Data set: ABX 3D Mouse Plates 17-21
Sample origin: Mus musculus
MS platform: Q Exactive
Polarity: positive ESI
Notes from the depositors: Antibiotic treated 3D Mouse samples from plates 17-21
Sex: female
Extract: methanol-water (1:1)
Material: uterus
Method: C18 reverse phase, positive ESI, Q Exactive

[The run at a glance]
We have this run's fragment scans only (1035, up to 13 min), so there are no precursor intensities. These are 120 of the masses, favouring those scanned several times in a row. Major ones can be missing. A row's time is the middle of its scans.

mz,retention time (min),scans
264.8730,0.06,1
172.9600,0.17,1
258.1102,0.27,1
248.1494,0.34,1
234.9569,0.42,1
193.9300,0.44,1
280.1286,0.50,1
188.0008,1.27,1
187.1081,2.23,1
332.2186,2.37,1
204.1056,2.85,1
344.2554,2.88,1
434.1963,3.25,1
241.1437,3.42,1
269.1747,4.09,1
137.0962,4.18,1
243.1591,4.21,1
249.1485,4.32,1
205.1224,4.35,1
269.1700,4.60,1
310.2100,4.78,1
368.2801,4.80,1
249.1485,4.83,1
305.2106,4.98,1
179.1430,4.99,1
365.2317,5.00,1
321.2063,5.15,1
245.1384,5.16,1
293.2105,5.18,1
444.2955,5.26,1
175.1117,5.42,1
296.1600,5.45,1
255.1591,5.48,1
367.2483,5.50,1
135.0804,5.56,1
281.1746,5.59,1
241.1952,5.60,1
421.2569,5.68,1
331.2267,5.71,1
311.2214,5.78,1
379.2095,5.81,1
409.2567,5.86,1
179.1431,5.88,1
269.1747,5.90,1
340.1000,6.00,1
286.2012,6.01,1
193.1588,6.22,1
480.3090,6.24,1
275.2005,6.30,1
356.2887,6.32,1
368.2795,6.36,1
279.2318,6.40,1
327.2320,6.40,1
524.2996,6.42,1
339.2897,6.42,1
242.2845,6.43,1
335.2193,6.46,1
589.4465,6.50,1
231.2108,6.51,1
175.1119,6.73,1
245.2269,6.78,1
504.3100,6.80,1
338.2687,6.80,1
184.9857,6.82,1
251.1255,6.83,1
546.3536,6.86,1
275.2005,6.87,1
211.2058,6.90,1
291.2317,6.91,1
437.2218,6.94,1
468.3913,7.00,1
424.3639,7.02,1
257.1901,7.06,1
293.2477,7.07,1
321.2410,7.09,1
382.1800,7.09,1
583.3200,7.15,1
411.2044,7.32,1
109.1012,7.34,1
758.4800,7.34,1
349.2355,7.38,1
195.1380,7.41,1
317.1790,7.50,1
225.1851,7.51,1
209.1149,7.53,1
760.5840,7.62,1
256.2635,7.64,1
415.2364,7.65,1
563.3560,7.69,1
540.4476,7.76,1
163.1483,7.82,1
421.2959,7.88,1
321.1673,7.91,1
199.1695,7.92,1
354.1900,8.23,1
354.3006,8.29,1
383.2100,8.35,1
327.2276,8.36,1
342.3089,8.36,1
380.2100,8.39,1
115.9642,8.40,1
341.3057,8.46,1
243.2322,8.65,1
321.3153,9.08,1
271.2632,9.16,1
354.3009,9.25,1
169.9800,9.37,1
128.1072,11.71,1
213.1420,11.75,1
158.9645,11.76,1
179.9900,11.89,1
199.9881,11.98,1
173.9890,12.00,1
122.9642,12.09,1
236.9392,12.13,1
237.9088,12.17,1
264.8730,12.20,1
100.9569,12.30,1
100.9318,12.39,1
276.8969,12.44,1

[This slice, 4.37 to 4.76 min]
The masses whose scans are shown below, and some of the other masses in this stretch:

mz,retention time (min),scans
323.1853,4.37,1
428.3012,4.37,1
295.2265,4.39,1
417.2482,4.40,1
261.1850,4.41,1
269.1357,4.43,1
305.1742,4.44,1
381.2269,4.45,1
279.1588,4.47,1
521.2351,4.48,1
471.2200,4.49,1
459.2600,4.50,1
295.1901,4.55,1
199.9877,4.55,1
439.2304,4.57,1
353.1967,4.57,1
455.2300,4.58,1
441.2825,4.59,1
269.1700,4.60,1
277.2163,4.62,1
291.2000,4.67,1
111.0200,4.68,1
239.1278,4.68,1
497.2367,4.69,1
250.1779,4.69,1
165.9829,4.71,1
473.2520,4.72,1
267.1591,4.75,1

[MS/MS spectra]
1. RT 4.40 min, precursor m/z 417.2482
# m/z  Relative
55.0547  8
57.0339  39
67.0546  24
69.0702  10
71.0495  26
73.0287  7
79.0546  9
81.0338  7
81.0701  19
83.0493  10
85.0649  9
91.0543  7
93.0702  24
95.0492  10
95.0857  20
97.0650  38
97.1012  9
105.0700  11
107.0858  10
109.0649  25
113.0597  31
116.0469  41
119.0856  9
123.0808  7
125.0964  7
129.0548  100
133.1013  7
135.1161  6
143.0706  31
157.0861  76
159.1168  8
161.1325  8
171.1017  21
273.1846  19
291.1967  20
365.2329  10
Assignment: Best ion formula, uncertain: C21H37O8+. (p = 0.60).
Peak formulas, by exact mass: 55.0547 C4H7+; 57.0339 C3H5O+; 67.0546 C5H7+; 69.0702 C5H9+; 71.0495 C4H7O+; 73.0287 C3H5O2+; 79.0546 C6H7+; 81.0338 C5H5O+; 81.0701 C6H9+; 83.0493 C5H7O+; 85.0649 C5H9O+; 91.0543 C7H7+; 93.0702 C7H9+; 95.0492 C6H7O+; 95.0857 C7H11+; 97.0650 C6H9O+; 97.1012 C7H13+; 105.0700 C8H9+; 107.0858 C8H11+; 109.0649 C7H9O+; 113.0597 C6H9O2+; 119.0856 C9H11+; 123.0808 C8H11O+; 125.0964 C8H13O+; 129.0548 C6H9O3+; 133.1013 C10H13+; 135.1161 C10H15+; 143.0706 C7H11O3+; 157.0861 C8H13O3+; 159.1168 C12H15+; 161.1325 C12H17+; 171.1017 C9H15O3+; 273.1846 C18H25O2+; 291.1967 C18H27O3+

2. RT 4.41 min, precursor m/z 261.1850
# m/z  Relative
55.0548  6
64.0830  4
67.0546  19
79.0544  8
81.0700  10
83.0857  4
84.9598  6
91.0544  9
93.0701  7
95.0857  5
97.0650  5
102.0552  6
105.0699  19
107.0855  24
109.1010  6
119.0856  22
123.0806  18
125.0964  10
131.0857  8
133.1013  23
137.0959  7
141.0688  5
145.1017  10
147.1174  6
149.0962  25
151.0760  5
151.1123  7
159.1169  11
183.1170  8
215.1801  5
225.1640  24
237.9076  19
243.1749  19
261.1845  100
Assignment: The ion is C17H25O2+. (p = 0.99).
Peak formulas, by exact mass: 55.0548 C4H7+; 67.0546 C5H7+; 79.0544 C6H7+; 81.0700 C6H9+; 83.0857 C6H11+; 91.0544 C7H7+; 93.0701 C7H9+; 95.0857 C7H11+; 97.0650 C6H9O+; 105.0699 C8H9+; 107.0855 C8H11+; 109.1010 C8H13+; 119.0856 C9H11+; 123.0806 C8H11O+; 125.0964 C8H13O+; 131.0857 C10H11+; 133.1013 C10H13+; 137.0959 C9H13O+; 145.1017 C11H13+; 147.1174 C11H15+; 149.0962 C10H13O+; 151.0760 C9H11O2+; 151.1123 C10H15O+; 159.1169 C12H15+; 183.1170 C14H15+; 215.1801 C16H23+ (loss of CH2O2); 225.1640 C17H21+ (loss of 2 H2O); 243.1749 C17H23O+ (loss of H2O); 261.1845 C17H25O2+ (precursor)

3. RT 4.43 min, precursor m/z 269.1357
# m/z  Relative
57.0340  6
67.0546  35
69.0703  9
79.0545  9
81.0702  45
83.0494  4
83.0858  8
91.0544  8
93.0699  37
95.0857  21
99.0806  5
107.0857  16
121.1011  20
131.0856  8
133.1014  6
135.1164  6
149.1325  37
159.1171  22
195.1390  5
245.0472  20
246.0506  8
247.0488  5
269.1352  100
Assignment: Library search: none. Formula candidates: C18H21S+, score 0.18. Small ions: 159.1171 C12H15+, 133.1014 C10H13+, 131.0856 C10H11+, 107.0857 C8H11+, 99.0806 C6H11O+, 95.0857 C7H11+, 93.0699 C7H9+, 91.0544 C7H7+, 83.0858 C6H11+, 83.0494 C5H7O+, 81.0702 C6H9+, 79.0545 C6H7+, 69.0703 C5H9+, 67.0546 C5H7+, 57.0340 C3H5O+.

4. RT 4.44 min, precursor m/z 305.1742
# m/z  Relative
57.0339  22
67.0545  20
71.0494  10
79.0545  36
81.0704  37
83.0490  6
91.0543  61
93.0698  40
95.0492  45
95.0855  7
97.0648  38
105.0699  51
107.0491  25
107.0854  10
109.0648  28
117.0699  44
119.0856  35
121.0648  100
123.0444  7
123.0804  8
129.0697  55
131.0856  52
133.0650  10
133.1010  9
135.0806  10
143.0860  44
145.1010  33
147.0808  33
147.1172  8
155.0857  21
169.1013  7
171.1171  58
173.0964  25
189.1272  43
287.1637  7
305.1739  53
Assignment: The ion is C18H25O4+. (p = 0.95).
Peak formulas, by exact mass: 57.0339 C3H5O+; 67.0545 C5H7+; 71.0494 C4H7O+; 79.0545 C6H7+; 81.0704 C6H9+; 83.0490 C5H7O+; 91.0543 C7H7+; 93.0698 C7H9+; 95.0492 C6H7O+; 95.0855 C7H11+; 97.0648 C6H9O+; 105.0699 C8H9+; 107.0491 C7H7O+; 107.0854 C8H11+; 109.0648 C7H9O+; 117.0699 C9H9+; 119.0856 C9H11+; 121.0648 C8H9O+; 123.0444 C7H7O2+; 123.0804 C8H11O+; 129.0697 C10H9+; 131.0856 C10H11+; 133.0650 C9H9O+; 133.1010 C10H13+; 135.0806 C9H11O+; 143.0860 C11H11+; 145.1010 C11H13+; 147.0808 C10H11O+; 147.1172 C11H15+; 155.0857 C12H11+; 169.1013 C13H13+; 171.1171 C13H15+; 173.0964 C12H13O+; 189.1272 C13H17O+; 287.1637 C18H23O3+ (loss of H2O); 305.1739 C18H25O4+ (precursor)

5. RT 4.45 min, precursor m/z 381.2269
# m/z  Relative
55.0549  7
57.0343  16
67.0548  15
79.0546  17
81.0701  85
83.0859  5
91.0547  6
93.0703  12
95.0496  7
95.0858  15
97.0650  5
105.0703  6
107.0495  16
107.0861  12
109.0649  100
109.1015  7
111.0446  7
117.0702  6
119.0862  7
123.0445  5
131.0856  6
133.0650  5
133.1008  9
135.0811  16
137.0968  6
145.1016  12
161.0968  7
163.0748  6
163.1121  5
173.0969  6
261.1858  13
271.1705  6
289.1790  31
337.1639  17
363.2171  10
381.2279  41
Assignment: Best ion formula, uncertain: C21H33O6+. (p = 0.78).
Peak formulas, by exact mass: 55.0549 C4H7+; 57.0343 C3H5O+; 67.0548 C5H7+; 79.0546 C6H7+; 81.0701 C6H9+; 83.0859 C6H11+; 91.0547 C7H7+; 93.0703 C7H9+; 95.0496 C6H7O+; 95.0858 C7H11+; 97.0650 C6H9O+; 105.0703 C8H9+; 107.0495 C7H7O+; 107.0861 C8H11+; 109.0649 C7H9O+; 109.1015 C8H13+; 111.0446 C6H7O2+; 117.0702 C9H9+; 119.0862 C9H11+; 123.0445 C7H7O2+; 131.0856 C10H11+; 133.0650 C9H9O+; 133.1008 C10H13+; 135.0811 C9H11O+; 137.0968 C9H13O+; 145.1016 C11H13+; 161.0968 C11H13O+; 163.0748 C10H11O2+; 163.1121 C11H15O+; 173.0969 C12H13O+; 261.1858 C17H25O2+; 271.1705 C18H23O2+; 337.1639 C18H25O6+ (loss of C3H8); 363.2171 C21H31O5+ (loss of H2O); 381.2279 C21H33O6+ (precursor)

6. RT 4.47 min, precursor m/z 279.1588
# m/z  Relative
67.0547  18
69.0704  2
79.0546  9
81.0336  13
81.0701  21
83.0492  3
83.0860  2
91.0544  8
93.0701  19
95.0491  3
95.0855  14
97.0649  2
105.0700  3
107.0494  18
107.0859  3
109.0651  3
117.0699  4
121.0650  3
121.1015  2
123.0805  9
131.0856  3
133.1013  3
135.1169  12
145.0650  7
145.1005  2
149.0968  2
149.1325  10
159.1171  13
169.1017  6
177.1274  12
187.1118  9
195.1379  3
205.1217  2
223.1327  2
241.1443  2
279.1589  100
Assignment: The ion is C16H23O4+. (p = 0.98).
Peak formulas, by exact mass: 67.0547 C5H7+; 69.0704 C5H9+; 79.0546 C6H7+; 81.0336 C5H5O+; 81.0701 C6H9+; 83.0492 C5H7O+; 83.0860 C6H11+; 91.0544 C7H7+; 93.0701 C7H9+; 95.0491 C6H7O+; 95.0855 C7H11+; 97.0649 C6H9O+; 105.0700 C8H9+; 107.0494 C7H7O+; 107.0859 C8H11+; 109.0651 C7H9O+; 117.0699 C9H9+; 121.0650 C8H9O+; 121.1015 C9H13+; 123.0805 C8H11O+; 131.0856 C10H11+; 133.1013 C10H13+; 135.1169 C10H15+; 145.0650 C10H9O+; 145.1005 C11H13+; 149.0968 C10H13O+; 149.1325 C11H17+; 159.1171 C12H15+; 169.1017 C13H13+; 177.1274 C12H17O+; 187.1118 C13H15O+ (loss of C3H8O3); 195.1379 C12H19O2+ (loss of C4H4O2); 205.1217 C13H17O2+ (loss of C3H6O2); 223.1327 C13H19O3+ (loss of C3H4O); 241.1443 C13H21O4+ (loss of C3H2); 279.1589 C16H23O4+ (precursor)

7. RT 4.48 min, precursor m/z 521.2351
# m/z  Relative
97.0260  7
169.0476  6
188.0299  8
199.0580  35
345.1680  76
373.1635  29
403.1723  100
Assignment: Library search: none. Formula candidates: C25H38NaO10+, score 0.36.

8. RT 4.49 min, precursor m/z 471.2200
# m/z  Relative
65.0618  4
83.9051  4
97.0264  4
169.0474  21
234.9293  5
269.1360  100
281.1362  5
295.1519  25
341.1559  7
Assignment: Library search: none. Formula candidates: C21H36NaO10+, score 0.62. Top candidate: [M+Na]+ of C21H36O10. Under C21H36NaO10+: assigned ions: 295.1519 C14H24NaO5+, 281.1362 C13H22NaO5+, 269.1360 C12H22NaO5+, 169.0474 C6H10NaO4+, 97.0264 C3H6NaO2+.

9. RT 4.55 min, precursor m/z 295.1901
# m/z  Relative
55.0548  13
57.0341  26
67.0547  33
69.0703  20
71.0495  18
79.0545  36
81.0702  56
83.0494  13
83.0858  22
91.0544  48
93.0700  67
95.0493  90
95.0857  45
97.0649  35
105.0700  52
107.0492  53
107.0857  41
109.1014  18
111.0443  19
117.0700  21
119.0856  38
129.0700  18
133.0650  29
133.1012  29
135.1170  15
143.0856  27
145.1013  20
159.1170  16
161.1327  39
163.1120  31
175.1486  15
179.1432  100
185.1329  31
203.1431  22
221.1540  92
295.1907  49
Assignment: The ion is C17H27O4+. (p = 0.98).
Peak formulas, by exact mass: 55.0548 C4H7+; 57.0341 C3H5O+; 67.0547 C5H7+; 69.0703 C5H9+; 71.0495 C4H7O+; 79.0545 C6H7+; 81.0702 C6H9+; 83.0494 C5H7O+; 83.0858 C6H11+; 91.0544 C7H7+; 93.0700 C7H9+; 95.0493 C6H7O+; 95.0857 C7H11+; 97.0649 C6H9O+; 105.0700 C8H9+; 107.0492 C7H7O+; 107.0857 C8H11+; 109.1014 C8H13+; 111.0443 C6H7O2+; 117.0700 C9H9+; 119.0856 C9H11+; 129.0700 C10H9+; 133.0650 C9H9O+; 133.1012 C10H13+; 135.1170 C10H15+; 143.0856 C11H11+; 145.1013 C11H13+; 159.1170 C12H15+; 161.1327 C12H17+; 163.1120 C11H15O+; 175.1486 C13H19+; 179.1432 C12H19O+; 185.1329 C14H17+; 203.1431 C14H19O+ (loss of C3H8O3); 221.1540 C14H21O2+ (loss of C3H6O2); 295.1907 C17H27O4+ (precursor)

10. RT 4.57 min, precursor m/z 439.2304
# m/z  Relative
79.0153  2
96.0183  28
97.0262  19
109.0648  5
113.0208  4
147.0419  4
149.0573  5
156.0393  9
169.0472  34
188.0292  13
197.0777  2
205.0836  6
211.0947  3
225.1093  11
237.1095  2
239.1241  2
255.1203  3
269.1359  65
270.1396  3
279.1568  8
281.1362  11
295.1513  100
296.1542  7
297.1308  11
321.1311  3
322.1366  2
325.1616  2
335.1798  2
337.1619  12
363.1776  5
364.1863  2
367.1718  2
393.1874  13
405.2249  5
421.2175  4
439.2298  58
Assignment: C21H36NaO8+; most likely C21H36O8 as [M+Na]+. No structure assigned. (p = 0.90).
Peak formulas, by exact mass: 97.0262 C3H6NaO2+; 109.0648 C7H9O+; 113.0208 C3H6NaO3+; 149.0573 C7H10NaO2+; 169.0472 C6H10NaO4+; 205.0836 C10H14NaO3+; 225.1093 C10H18NaO4+; 269.1359 C12H22NaO5+; 279.1568 C14H24NaO4+; 281.1362 C13H22NaO5+; 295.1513 C14H24NaO5+; 297.1308 C13H22NaO6+; 337.1619 C16H26NaO6+; 363.1776 C18H28NaO6+ (loss of C3H8O2); 393.1874 C19H30NaO7+ (loss of C2H6O); 439.2298 C21H36NaO8+ (precursor)

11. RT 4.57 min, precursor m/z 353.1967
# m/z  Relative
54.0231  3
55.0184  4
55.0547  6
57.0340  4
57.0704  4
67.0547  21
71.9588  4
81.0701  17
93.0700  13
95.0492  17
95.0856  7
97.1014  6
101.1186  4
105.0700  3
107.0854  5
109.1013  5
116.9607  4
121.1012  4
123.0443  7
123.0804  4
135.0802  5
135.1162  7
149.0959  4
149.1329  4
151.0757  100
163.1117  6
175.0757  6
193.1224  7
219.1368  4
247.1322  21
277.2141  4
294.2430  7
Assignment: Best ion formula, uncertain: C19H29O6+. (p = 0.54).
Peak formulas, by exact mass: 55.0547 C4H7+; 67.0547 C5H7+; 81.0701 C6H9+; 93.0700 C7H9+; 95.0492 C6H7O+; 95.0856 C7H11+; 97.1014 C7H13+; 107.0854 C8H11+; 109.1013 C8H13+; 123.0443 C7H7O2+; 123.0804 C8H11O+; 135.0802 C9H11O+; 135.1162 C10H15+; 151.0757 C9H11O2+; 163.1117 C11H15O+; 175.0757 C11H11O2+; 193.1224 C12H17O2+; 247.1322 C15H19O3+

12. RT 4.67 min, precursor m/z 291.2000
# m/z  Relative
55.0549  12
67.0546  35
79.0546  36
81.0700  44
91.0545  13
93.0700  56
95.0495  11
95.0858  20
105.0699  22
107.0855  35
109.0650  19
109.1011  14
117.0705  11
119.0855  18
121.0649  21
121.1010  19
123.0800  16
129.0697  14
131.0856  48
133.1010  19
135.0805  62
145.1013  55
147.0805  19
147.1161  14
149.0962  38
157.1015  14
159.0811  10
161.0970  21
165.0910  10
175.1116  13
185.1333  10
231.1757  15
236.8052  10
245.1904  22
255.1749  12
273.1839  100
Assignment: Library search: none. Formula: undetermined. Small ions: 91.0545 C7H7+, 81.0700 C6H9+, 79.0546 C6H7+, 67.0546 C5H7+.

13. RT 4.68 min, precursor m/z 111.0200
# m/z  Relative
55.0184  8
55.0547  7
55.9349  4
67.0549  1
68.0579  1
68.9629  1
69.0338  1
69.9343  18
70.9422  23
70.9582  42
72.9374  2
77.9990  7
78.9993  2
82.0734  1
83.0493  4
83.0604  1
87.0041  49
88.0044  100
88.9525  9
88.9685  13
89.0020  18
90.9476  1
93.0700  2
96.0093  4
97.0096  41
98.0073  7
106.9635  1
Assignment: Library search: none. Formula: undetermined. Small ions: 55.0184 C3H3O+.

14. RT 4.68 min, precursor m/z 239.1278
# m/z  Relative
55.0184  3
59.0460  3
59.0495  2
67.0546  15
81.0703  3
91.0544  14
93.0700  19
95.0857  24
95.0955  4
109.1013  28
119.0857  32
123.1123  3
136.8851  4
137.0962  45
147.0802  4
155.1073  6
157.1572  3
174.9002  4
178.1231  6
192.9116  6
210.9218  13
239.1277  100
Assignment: The ion is C13H19O4+. (p = 0.98).
Peak formulas, by exact mass: 55.0184 C3H3O+; 59.0495 C3H7O+; 67.0546 C5H7+; 81.0703 C6H9+; 91.0544 C7H7+; 93.0700 C7H9+; 95.0857 C7H11+; 109.1013 C8H13+; 119.0857 C9H11+; 137.0962 C9H13O+; 147.0802 C10H11O+ (loss of C3H8O3); 155.1073 C9H15O2+ (loss of C4H4O2); 239.1277 C13H19O4+ (precursor)

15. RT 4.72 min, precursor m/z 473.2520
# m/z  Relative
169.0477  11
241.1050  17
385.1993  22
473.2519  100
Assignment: Best ion formula, uncertain: C25H38NaO7+. (p = 0.81).
Ranked candidates for C25H38O7 [M+Na]+: CCCC(=O)OC1CC2C(C)(C)CCCC2(C)C2CCC(C(=O)OC)C3C(=O)OC(O)C132, p=11%; CCCC(=O)OC1C2C(C)(C)CCCC2(C)C2CCC(C(=O)OC)C3C(=O)OCC32C1O, p=5%; CCCC(=O)OC1C(O)C2C(C)(C)CCCC2(C)C2CCC(C(=O)OC)C3C(=O)OCC132, p=5%; none of these, p=79%
Peak formulas, by exact mass: 169.0477 C6H10NaO4+; 241.1050 C10H18NaO5+; 385.1993 C21H30NaO5+ (loss of C4H8O2); 473.2519 C25H38NaO7+ (precursor)

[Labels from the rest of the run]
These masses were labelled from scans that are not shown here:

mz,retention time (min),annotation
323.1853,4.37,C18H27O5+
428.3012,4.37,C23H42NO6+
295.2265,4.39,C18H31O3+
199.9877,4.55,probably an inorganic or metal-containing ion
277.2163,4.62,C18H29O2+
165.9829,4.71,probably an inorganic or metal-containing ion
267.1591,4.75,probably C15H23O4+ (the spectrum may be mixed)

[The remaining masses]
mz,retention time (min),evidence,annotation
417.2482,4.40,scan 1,tentatively C21H37O8+
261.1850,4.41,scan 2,C17H25O2+
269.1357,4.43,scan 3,not assigned
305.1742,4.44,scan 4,C18H25O4+
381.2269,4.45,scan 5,tentatively C21H33O6+
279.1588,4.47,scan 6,C16H23O4+
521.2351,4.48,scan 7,not assigned
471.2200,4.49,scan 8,not assigned
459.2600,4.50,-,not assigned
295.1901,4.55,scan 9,C17H27O4+
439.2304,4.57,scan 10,probably C21H36O8 [M+Na]+
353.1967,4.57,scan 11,tentatively C19H29O6+
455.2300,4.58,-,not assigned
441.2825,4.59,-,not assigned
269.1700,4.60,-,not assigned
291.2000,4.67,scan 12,not assigned
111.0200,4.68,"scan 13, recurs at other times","not assigned (perhaps background, or a peak's tail)"
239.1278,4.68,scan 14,C13H19O4+
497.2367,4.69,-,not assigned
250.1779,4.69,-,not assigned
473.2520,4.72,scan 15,tentatively C25H38NaO7+